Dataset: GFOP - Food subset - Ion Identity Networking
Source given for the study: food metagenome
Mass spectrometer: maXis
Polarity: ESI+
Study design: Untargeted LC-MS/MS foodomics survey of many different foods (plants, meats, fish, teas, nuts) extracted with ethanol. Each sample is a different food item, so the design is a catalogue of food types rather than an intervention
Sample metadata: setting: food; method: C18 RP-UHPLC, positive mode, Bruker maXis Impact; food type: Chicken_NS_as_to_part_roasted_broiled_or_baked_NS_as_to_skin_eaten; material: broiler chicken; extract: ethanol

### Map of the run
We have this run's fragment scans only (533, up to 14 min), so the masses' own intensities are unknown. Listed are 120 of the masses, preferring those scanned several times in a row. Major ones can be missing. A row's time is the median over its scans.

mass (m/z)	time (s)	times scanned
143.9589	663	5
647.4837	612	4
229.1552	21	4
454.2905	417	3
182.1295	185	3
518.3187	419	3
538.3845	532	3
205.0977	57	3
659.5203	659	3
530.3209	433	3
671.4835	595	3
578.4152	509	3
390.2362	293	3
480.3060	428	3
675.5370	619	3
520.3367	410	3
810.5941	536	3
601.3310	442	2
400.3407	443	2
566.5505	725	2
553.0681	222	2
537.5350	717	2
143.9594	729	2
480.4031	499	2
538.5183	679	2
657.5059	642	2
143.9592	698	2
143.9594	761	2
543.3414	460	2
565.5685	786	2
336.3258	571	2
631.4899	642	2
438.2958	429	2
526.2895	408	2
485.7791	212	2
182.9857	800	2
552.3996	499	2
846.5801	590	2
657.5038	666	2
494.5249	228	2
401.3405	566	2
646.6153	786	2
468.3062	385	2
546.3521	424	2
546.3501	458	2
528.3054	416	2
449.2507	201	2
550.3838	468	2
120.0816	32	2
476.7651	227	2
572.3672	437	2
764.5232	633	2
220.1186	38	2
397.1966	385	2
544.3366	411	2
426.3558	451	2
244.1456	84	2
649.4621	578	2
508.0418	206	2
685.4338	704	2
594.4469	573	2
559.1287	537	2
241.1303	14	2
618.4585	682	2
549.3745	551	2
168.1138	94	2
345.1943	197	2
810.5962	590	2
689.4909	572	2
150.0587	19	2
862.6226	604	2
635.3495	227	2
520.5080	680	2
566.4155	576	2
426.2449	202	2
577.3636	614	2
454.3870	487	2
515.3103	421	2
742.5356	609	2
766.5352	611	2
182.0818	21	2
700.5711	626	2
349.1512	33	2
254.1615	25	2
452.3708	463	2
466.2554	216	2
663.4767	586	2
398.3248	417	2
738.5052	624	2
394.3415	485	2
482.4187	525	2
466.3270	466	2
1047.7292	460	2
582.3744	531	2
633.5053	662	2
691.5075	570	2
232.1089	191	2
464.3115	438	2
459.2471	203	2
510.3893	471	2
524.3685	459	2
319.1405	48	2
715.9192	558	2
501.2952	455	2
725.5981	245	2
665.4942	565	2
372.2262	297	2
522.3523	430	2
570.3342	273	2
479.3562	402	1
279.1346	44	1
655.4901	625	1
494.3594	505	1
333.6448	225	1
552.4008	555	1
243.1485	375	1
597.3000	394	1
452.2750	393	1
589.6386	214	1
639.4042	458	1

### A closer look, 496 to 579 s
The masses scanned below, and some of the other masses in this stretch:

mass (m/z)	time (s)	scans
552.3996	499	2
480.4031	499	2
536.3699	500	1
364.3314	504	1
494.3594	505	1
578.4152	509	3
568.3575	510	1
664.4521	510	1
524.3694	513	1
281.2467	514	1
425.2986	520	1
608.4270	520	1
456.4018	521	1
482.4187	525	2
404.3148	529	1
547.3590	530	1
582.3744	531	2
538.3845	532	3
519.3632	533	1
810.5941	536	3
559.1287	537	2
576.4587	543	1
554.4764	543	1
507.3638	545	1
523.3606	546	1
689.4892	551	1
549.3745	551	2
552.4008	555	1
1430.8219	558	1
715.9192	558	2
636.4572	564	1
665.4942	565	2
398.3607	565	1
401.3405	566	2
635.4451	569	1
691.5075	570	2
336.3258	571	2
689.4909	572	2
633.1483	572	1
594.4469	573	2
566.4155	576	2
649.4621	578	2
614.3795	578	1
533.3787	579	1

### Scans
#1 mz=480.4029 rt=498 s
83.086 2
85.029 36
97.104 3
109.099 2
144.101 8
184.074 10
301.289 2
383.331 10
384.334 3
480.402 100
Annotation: Ion formula C29H54NO4+; adduct and structure open. Confidence 0.98. Class: Fatty Acyls.
Fragment ions:
480.402 precursor
383.331 C27H43O+
301.289 C22H37+
144.101 C7H14NO2+
85.029 C4H5O2+
83.086 C6H11+

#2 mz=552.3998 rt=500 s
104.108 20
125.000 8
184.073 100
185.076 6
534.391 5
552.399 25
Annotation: Level 3: LPC 20:0 | C28H58NO7P | [M+H]+.
Fragment ions:
552.399 precursor
534.391 C28H57NO6P+ loss of H2O
125.000 C2H6O4P+
104.108 C5H14NO+

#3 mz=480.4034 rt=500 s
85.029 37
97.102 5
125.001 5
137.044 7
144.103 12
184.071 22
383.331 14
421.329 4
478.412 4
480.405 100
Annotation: Lipid: CAR 22:2 (C29H53NO4, [M+H]+).
Fragment ions:
480.405 precursor
421.329 C26H45O4+ loss of C3H9N
383.331 C27H43O+
97.102 C7H13+
85.029 C4H5O2+

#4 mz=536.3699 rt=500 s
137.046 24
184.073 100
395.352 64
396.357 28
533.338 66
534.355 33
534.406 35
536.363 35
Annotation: Best ion formula, uncertain: C27H55NO7P+. Confidence 0.72. Class: Glycerophospholipids.
Fragment ions:
395.352 C25H47O3+
137.046 C7H7NO2+•

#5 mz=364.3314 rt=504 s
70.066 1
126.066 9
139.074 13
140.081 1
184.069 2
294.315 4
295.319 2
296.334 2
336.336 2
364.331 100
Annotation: Precursor loses CO to 336.336. Formula candidates: C22H42N3O+ 0.65. Top candidate: [M+H]+ of C22H41N3O. Under C22H42N3O+: assigned product ions: 336.336 C21H42N3+, 294.315 C20H40N+, 140.081 C6H10N3O+, 126.066 C5H8N3O+, 70.066 C4H8N+. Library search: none.

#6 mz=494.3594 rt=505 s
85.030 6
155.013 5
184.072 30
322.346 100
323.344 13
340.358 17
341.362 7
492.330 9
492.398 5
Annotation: [M+H]+ of LPE O-20:1, C25H52NO6P. Confidence 0.94.
Fragment ions:
340.358 C22H46NO+
322.346 C22H44N+

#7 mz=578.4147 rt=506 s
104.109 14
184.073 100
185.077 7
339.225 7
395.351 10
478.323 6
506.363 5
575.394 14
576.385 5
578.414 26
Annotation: Likely the lipid PC O-22:1 (C30H60NO7P, [M+H]+). A better scan would help confirm this. Confidence 0.77.
Fragment ions:
578.414 precursor
506.363 C26H53NO6P+ loss of C4H8O
395.351 C25H47O3+

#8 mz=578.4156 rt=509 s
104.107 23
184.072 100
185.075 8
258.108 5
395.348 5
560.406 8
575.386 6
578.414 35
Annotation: Level 3: LPC 22:1 | C30H60NO7P | [M+H]+. The chain is known only by its carbons and double bonds.
Fragment ions:
578.414 precursor
560.406 C30H59NO6P+ loss of H2O
258.108 C8H21NO6P+
104.107 C5H14NO+

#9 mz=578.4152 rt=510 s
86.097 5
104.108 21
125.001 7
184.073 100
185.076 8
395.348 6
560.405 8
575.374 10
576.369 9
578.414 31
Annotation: lysophosphatidylcholine; LPC 22:1; C30H60NO7P; [M+H]+.
Fragment ions:
578.414 precursor
560.405 C30H59NO6P+ loss of H2O
125.001 C2H6O4P+
86.097 C5H12N+

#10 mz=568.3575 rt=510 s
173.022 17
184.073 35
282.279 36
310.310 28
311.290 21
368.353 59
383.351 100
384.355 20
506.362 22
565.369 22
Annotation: A weak lead: LPS 21:0, C27H54NO9P, [M+H]+. Confidence 0.67.
Fragment ions:
506.362 C26H53NO6P+ loss of CH2O3
383.351 C24H47O3+
368.353 C23H46NO2+
310.310 C20H40NO+
282.279 C18H36NO+

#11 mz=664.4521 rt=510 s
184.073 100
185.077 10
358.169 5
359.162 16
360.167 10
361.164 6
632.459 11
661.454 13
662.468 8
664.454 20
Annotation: Best ion formula, uncertain: C34H67NO9P+. Confidence 0.66. Class: Glycerophospholipids.

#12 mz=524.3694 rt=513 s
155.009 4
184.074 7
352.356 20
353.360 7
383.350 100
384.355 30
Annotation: Ion formula C26H55NO7P+; adduct and structure open. Confidence 1.00. Class: Glycerophospholipids.
Fragment ions:
383.350 C24H47O3+
352.356 C23H46NO+

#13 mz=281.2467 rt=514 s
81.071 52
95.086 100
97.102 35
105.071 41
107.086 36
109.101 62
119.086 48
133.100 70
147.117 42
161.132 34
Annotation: Ion formula C18H33O2+; adduct and structure open. Confidence 1.00. Class: Fatty Acyls.
Fragment ions:
147.117 C11H15+
133.100 C10H13+
119.086 C9H11+
109.101 C8H13+
107.086 C8H11+
105.071 C8H9+
97.102 C7H13+
95.086 C7H11+
81.071 C6H9+

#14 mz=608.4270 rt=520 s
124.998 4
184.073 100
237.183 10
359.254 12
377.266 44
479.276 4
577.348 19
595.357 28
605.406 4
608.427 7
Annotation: [M+H]+ of PC 23:0, C31H62NO8P.

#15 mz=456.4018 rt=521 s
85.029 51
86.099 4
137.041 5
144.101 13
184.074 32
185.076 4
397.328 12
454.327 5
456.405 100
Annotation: Fragments are those of a acylcarnitine. Mass fits CAR 20:0, C27H53NO4, as [M+H]+.
Fragment ions:
456.405 precursor
397.328 C24H45O4+ loss of C3H9N
144.101 C7H14NO2+
85.029 C4H5O2+

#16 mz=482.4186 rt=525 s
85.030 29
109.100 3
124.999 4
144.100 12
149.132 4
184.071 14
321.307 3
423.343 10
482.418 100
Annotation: [M+H]+ of CAR 22:1, C29H55NO4 (rule-based lipid annotation).
Fragment ions:
482.418 precursor
149.132 C11H17+
85.030 C4H5O2+

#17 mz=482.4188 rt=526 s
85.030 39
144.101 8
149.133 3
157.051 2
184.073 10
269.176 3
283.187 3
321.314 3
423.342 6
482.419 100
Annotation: Ion formula C29H56NO4+; adduct and structure open. Confidence 1.00. Class: Fatty Acyls.
Fragment ions:
482.419 precursor
321.314 C22H41O+
269.176 C15H25O4+
157.051 C7H9O4+
149.133 C11H17+
144.101 C7H14NO2+
85.030 C4H5O2+

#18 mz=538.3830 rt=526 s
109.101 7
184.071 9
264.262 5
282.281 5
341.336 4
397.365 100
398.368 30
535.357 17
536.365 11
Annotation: Ion formula C27H57NO7P+; adduct and structure open. Confidence 1.00. Class: Glycerophospholipids.
Fragment ions:
397.365 C25H49O3+
282.281 C18H36NO+
109.101 C8H13+

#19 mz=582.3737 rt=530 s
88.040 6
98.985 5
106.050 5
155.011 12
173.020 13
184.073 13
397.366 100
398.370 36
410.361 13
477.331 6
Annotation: A weak lead: LPS 22:0, C28H56NO9P, [M+H]+. Confidence 0.68.
Fragment ions:
410.361 C25H48NO3+
397.366 C25H49O3+
173.020 C3H10O6P+
155.011 C3H8O5P+
106.050 C3H8NO3+
98.985 H4O4P+
88.040 C3H6NO2+

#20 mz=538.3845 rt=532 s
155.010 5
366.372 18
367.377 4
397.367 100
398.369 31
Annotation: Fragments are those of a lysophosphatidylethanolamine. Mass fits LPE 22:0, C27H56NO7P, as [M+H]+. The spectrum gives chain length, not branching or attachment site.
Fragment ions:
397.367 C25H49O3+
366.372 C24H48NO+
155.010 C3H8O5P+

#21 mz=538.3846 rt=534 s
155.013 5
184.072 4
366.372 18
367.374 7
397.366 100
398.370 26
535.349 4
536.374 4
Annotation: Lipid: LPE 22:0 (C27H56NO7P, [M+H]+). The spectrum gives chain length, not branching or attachment site.
Fragment ions:
397.366 C25H49O3+
366.372 C24H48NO+

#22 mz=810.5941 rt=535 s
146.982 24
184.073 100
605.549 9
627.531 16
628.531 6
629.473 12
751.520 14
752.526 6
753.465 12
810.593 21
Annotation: Ion formula C44H86NNaO8P+; adduct and structure open. Confidence 0.95. Class: Glycerophospholipids.
Fragment ions:
810.593 precursor
751.520 C41H77NaO8P+ loss of C3H9N
146.982 C2H5NaO4P+

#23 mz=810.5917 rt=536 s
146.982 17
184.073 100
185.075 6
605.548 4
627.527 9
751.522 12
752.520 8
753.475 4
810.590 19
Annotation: Ion formula C44H86NNaO8P+; adduct and structure open. Confidence 0.95. Class: Glycerophospholipids.
Fragment ions:
810.590 precursor
752.520 C40H76NNaO8P+ loss of C4H10
751.522 C41H77NaO8P+ loss of C3H9N
146.982 C2H5NaO4P+

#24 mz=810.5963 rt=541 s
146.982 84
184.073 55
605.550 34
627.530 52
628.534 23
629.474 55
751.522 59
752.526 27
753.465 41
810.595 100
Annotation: Ion formula C44H86NNaO8P+; adduct and structure open. A better scan would help confirm this. Confidence 0.91.
Fragment ions:
810.595 precursor
751.522 C41H77NaO8P+ loss of C3H9N
146.982 C2H5NaO4P+

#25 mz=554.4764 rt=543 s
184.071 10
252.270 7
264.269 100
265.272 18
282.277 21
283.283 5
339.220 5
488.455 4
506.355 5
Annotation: Ion formula C33H64NO5+; adduct and structure open. Confidence 0.93.
Fragment ions:
282.277 C18H36NO+
264.269 C18H34N+
252.270 C17H34N+

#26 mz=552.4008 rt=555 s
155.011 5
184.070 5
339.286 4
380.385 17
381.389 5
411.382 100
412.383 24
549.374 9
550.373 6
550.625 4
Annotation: Ion formula C28H59NO7P+; adduct and structure open. Confidence 1.00. Class: Glycerophospholipids.
Fragment ions:
411.382 C26H51O3+
155.011 C3H8O5P+

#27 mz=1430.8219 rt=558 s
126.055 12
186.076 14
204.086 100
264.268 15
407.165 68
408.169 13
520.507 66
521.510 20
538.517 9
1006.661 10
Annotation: Ion C68H124N3O28+, likely [M+H]+ of C68H123N3O28; structure open. Confidence 0.98. Class: Sphingolipids.
Chance of each structure for C68H123N3O28 [M+H]+:
0.19 Forssman d18:1/16:0, CCCCCCCCCCCCCC=CC(O)C(COC1OC(CO)C(OC2OC(CO)C(OC3OC(CO)C(O)C(OC4OC(CO)C(O)C(OC5OC(CO)C(O)C(O)C5NC(C)=O)C4NC(C)=O)C3O)C(O)C2O)C(O)C1O)NC(=O)CCCCCCCCCCCCCCC
0.17 i-Forssman d18:1/16:0, CCCCCCCCCCCCCC=CC(O)C(COC1OC(CO)C(OC2OC(CO)C(O)C(OC3OC(CO)C(O)C(OC4OC(CO)C(O)C(OC5OC(CO)C(O)C(O)C5NC(C)=O)C4NC(C)=O)C3O)C2O)C(O)C1O)NC(=O)CCCCCCCCCCCCCCC
0.04 CCCCCCCCCCCCCC=CC(O)C(COC1OC(CO)C(OC2OC(CO)C(OC3OC(CO)C(O)C(OC4OC(COC5OC(CO)C(O)C(O)C5NC(C)=O)C(O)C(O)C4NC(C)=O)C3O)C(O)C2O)C(O)C1O)NC(=O)CCCCCCCCCCCCCCC
0.60 something else
Fragment ions:
264.268 C18H34N+
204.086 C8H14NO5+
186.076 C8H12NO4+
126.055 C6H8NO2+

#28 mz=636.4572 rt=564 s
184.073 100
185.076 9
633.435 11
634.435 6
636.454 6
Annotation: PC 25:0, C33H66NO8P, [M+H]+; phosphatidylcholine by its class-specific fragments. Sum composition; the individual chains are not resolved.

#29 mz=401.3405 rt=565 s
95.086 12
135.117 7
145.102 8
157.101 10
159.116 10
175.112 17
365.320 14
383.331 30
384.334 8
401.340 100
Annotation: Ion C27H45O2+, likely [M+H]+ of C27H44O2; structure open. Confidence 0.88.
Chance of each structure for C27H44O2 [M+H]+:
0.15 CC(C)CCCC(C)C1CCC2C3CC(O)C4=CC(=O)CCC4(C)C3CCC12C
0.08 CC(C)CCCC(C)C1CCC2C3CCC45OC4C(=O)CCC5(C)C3CCC12C
0.07 CC(C)CCCC(C)C1CCC2C3C(O)CC4=CCC(=O)CC4(C)C3CCC12C
0.70 something else
Fragment ions:
401.340 precursor
383.331 C27H43O+ loss of H2O
365.320 C27H41+ loss of 2 H2O
175.112 C12H15O+
159.116 C12H15+
157.101 C12H13+
145.102 C11H13+
135.117 C10H15+
95.086 C7H11+

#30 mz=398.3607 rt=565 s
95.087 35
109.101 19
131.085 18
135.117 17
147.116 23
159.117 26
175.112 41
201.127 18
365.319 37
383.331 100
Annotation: Small ions: 159.117 C12H15+, 135.117 C10H15+, 95.087 C7H11+. Formula: undetermined. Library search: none.

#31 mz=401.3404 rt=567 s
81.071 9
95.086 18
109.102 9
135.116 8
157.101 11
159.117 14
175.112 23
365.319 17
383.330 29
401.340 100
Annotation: Ion C27H45O2+, likely [M+H]+ of C27H44O2; structure open. Confidence 0.88. Class: Steroids and steroid derivatives.
Chance of each structure for C27H44O2 [M+H]+:
0.15 CC(C)CCCC(C)C1CCC2C3CC(O)C4=CC(=O)CCC4(C)C3CCC12C
0.08 CC(C)CCCC(C)C1CCC2C3CCC45OC4C(=O)CCC5(C)C3CCC12C
0.07 CC(C)CCCC(C)C1CCC2C3C(O)CC4=CCC(=O)CC4(C)C3CCC12C
0.70 something else
Fragment ions:
401.340 precursor
383.330 C27H43O+ loss of H2O
365.319 C27H41+ loss of 2 H2O
175.112 C12H15O+
159.117 C12H15+
157.101 C12H13+
135.116 C10H15+
109.102 C8H13+
95.086 C7H11+

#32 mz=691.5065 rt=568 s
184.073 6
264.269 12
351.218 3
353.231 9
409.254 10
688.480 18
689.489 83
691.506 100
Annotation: Best ion formula, uncertain: C39H72NaO8+. A better scan would help confirm this.

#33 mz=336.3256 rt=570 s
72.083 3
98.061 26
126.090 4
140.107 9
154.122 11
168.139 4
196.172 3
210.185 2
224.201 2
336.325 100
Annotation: A weak lead: FA 18:1 amide of pyrrolidine, C22H41NO, [M+H]+. Confidence 0.56.
Fragment ions:
336.325 precursor
224.201 C14H26NO+
210.185 C13H24NO+
168.139 C10H18NO+
154.122 C9H16NO+
140.107 C8H14NO+
98.061 C5H8NO+

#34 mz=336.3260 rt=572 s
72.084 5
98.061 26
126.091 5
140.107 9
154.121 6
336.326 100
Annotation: Ion C22H42NO+, likely [M+H]+ of C22H41NO; structure open. Confidence 0.91. Class: Pyrrolidines.
Fragment ions:
336.326 precursor
140.107 C8H14NO+
126.091 C7H12NO+
98.061 C5H8NO+

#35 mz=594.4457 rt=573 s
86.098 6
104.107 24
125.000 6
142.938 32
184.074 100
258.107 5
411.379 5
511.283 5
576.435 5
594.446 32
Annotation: Level 3: LPC 23:0 | C31H64NO7P | [M+H]+. The spectrum gives chain length, not branching or attachment site.
Fragment ions:
594.446 precursor
576.435 C31H63NO6P+ loss of H2O
125.000 C2H6O4P+
104.107 C5H14NO+

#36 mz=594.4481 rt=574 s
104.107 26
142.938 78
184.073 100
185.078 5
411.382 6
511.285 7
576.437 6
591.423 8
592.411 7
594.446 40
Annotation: [M+H]+ of LPC 23:0, C31H64NO7P (rule-based lipid annotation).
Fragment ions:
594.446 precursor
576.437 C31H63NO6P+ loss of H2O
411.382 C26H51O3+
104.107 C5H14NO+

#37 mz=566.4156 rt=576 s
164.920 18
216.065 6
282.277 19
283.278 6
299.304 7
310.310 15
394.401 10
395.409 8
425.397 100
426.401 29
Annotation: [M+H]+ of LPE 24:0, C29H60NO7P (rule-based lipid annotation).
Fragment ions:
425.397 C27H53O3+
310.310 C20H40NO+

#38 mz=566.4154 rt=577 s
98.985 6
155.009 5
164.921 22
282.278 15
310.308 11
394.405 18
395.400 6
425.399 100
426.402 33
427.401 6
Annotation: Level 3: LPE 24:0 | C29H60NO7P | [M+H]+.
Fragment ions:
425.399 C27H53O3+
394.405 C26H52NO+
282.278 C18H36NO+
98.985 H4O4P+

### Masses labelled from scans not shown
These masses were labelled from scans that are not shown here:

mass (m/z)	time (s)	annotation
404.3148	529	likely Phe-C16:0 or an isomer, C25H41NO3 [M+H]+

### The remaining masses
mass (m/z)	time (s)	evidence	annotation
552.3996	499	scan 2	LPC 20:0, C28H58NO7P [M+H]+
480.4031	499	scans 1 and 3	CAR 22:2, C29H53NO4 [M+H]+
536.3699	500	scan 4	tentatively C27H55NO7P+
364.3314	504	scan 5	unassigned
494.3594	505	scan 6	LPE O-20:1, C25H52NO6P [M+H]+
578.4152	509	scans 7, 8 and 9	likely PC O-22:1, C30H60NO7P [M+H]+
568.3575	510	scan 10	tentatively LPS 21:0, C27H54NO9P [M+H]+
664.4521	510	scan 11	tentatively C34H67NO9P+
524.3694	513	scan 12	C26H55NO7P+
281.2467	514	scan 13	C18H33O2+
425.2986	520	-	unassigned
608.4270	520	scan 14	likely PC 23:0, C31H62NO8P [M+H]+
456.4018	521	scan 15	CAR 20:0, C27H53NO4 [M+H]+
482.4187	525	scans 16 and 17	CAR 22:1, C29H55NO4 [M+H]+
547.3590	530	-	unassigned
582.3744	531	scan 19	tentatively LPS 22:0, C28H56NO9P [M+H]+
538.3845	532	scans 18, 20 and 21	LPE 22:0, C27H56NO7P [M+H]+
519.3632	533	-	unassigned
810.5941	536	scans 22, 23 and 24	C44H86NNaO8P+
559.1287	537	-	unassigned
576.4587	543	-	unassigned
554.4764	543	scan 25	C33H64NO5+
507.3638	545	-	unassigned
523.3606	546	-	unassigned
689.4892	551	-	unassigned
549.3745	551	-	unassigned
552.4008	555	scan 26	C28H59NO7P+
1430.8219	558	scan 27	probably C68H123N3O28 [M+H]+
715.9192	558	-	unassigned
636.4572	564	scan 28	PC 25:0, C33H66NO8P [M+H]+
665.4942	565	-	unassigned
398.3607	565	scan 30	unassigned
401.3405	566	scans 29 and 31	probably C27H44O2 [M+H]+
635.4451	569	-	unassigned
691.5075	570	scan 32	tentatively C39H72NaO8+
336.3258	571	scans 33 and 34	tentatively FA 18:1 amide of pyrrolidine, C22H41NO [M+H]+, usually a lab contaminant
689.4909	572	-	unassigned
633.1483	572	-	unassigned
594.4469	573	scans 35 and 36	LPC 23:0, C31H64NO7P [M+H]+
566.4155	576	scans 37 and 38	LPE 24:0, C29H60NO7P [M+H]+
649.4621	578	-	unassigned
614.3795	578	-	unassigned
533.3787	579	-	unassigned